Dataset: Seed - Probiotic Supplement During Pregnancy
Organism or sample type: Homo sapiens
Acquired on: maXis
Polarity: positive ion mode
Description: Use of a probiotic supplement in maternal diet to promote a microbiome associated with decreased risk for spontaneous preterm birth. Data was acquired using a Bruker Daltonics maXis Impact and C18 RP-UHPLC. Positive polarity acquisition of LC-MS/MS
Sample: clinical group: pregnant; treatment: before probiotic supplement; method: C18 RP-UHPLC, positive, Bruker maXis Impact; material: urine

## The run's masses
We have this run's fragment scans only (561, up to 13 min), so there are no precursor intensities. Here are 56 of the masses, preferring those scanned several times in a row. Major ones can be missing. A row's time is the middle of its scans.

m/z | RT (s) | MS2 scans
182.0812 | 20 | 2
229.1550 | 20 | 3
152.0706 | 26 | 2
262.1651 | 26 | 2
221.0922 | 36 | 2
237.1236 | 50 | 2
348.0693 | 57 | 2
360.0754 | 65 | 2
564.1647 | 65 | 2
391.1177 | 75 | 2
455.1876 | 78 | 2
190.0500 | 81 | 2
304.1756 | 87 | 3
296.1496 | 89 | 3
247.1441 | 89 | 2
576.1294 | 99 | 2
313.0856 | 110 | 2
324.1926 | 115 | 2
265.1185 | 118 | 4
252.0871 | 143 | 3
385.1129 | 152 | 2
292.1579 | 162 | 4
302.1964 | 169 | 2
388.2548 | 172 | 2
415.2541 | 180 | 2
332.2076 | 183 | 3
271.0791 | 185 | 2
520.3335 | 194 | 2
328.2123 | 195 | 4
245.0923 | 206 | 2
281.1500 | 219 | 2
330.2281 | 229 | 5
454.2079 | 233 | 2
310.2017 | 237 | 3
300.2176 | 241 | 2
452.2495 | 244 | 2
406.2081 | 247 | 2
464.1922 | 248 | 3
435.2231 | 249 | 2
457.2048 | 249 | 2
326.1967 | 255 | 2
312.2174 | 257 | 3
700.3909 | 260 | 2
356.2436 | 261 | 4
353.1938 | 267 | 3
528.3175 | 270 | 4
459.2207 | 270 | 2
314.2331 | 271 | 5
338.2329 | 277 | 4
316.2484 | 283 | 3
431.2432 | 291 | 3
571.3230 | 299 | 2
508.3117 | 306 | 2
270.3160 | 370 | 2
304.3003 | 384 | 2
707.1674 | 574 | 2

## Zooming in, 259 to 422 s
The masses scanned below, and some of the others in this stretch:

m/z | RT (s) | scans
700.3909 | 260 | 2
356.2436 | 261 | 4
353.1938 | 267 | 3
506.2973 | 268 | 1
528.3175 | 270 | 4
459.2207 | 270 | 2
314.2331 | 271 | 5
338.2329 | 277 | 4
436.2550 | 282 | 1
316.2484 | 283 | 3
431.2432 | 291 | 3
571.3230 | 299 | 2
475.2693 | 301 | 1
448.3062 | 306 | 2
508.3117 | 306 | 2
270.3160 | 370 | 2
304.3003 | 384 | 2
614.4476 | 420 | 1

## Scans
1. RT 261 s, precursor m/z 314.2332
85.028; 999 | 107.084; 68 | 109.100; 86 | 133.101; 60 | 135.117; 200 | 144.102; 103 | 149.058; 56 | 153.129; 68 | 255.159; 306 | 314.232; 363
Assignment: [M+H]+ of CAR 10:1, C17H31NO4 (rule-based lipid annotation).
Assigned peaks:
m/z 85.028 C4H5O2+
m/z 109.100 C8H13+
m/z 133.101 C10H13+
m/z 135.117 C10H15+
m/z 144.102 C7H14NO2+
m/z 255.159 C14H23O4+
m/z 314.232 precursor

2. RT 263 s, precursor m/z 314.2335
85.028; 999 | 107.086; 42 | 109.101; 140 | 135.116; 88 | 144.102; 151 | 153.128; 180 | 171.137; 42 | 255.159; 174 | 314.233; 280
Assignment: Lipid: CAR 10:1 (C17H31NO4, [M+H]+).
Assigned peaks:
m/z 85.028 C4H5O2+
m/z 107.086 C8H11+
m/z 109.101 C8H13+
m/z 135.116 C10H15+
m/z 144.102 C7H14NO2+
m/z 153.128 C10H17O+
m/z 171.137 C10H19O2+
m/z 255.159 C14H23O4+
m/z 314.233 precursor

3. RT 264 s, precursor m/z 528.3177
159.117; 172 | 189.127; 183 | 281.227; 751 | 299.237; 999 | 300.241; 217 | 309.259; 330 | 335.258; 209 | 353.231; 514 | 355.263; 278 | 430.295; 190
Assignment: Ion C27H46NO9+, likely [M+NH4]+ of C27H42O9; structure open. Estimated probability 0.97. Likely class: Steroids and steroid derivatives.
Candidates for C27H42O9 [M+NH4]+, with the chance of each:
17alpha-hydroxypregnanolone glucuronide, CC(=O)C1(O)CCC2C3CCC4CC(OC5OC(C(=O)O)C(O)C(O)C5O)CCC4(C)C3CCC21C 11%
other 89%
Assigned peaks:
m/z 159.117 C12H15+
m/z 189.127 C13H17O+
m/z 281.227 C21H29+
m/z 299.237 C21H31O+
m/z 335.258 C21H35O3+
m/z 353.231 C20H33O5+
m/z 355.263 C24H35O2+
m/z 430.295 C26H40NO4+

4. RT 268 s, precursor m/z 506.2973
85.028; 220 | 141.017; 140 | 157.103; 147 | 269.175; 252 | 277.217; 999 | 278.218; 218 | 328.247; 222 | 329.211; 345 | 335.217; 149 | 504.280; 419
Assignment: Tentative composition C24H44NO10+. Estimated probability 0.55.
Assigned peaks:
m/z 85.028 C4H5O2+
m/z 141.017 C6H5O4+
m/z 269.175 C15H25O4+
m/z 277.217 C18H29O2+
m/z 328.247 C18H34NO4+
m/z 329.211 C21H29O3+

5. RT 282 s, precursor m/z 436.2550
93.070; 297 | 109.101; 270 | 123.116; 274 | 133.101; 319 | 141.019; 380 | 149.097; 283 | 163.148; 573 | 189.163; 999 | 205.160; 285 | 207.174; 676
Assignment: Ion C20H38NO9+, likely [M+NH4]+ of C20H34O9; structure open. Estimated probability 0.90.
Assigned peaks:
m/z 93.070 C7H9+
m/z 109.101 C8H13+
m/z 123.116 C9H15+
m/z 133.101 C10H13+
m/z 141.019 C6H5O4+
m/z 149.097 C10H13O+
m/z 163.148 C12H19+
m/z 189.163 C14H21+
m/z 207.174 C14H23O+

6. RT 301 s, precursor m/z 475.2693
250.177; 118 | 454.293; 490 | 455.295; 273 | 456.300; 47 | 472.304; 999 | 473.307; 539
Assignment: Ion formula C27H39O7+; adduct and structure open. This ion alone may not settle the call. Some main peaks are unassigned, so the spectrum may be mixed.

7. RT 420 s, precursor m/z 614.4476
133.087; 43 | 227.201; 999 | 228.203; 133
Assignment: Likely CCCCCCCCCCCC(=O)OCCOCCOCCOCCOCCOCCOCCOCCOCCO or a close isomer (C30H60O11, [M+NH4]+). Estimated probability 0.71. Likely class: Fatty Acyls.
Assigned peaks:
m/z 227.201 C14H27O2+

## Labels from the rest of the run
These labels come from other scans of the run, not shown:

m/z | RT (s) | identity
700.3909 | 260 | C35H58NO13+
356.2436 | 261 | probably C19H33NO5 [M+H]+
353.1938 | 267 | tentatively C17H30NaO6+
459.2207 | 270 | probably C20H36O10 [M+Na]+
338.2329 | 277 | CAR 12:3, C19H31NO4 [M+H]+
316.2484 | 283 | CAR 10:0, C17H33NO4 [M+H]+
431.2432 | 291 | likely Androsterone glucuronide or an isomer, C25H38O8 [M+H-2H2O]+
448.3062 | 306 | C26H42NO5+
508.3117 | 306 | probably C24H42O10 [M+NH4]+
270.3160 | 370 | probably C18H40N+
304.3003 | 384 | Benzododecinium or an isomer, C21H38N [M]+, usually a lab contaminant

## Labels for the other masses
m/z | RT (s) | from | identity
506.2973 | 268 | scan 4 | tentatively C24H44NO10+
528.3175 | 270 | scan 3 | probably C27H42O9 [M+NH4]+
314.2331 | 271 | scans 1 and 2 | CAR 10:1, C17H31NO4 [M+H]+
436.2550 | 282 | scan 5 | probably C20H34O9 [M+NH4]+
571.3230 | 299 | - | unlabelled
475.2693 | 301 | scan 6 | probably C27H39O7+ (the spectrum may be mixed)
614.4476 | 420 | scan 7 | likely CCCCCCCCCCCC(=O)OCCOCCOCCOCCOCCOCCOCCOCCOCCO or an isomer, C30H60O11 [M+NH4]+, usually a lab contaminant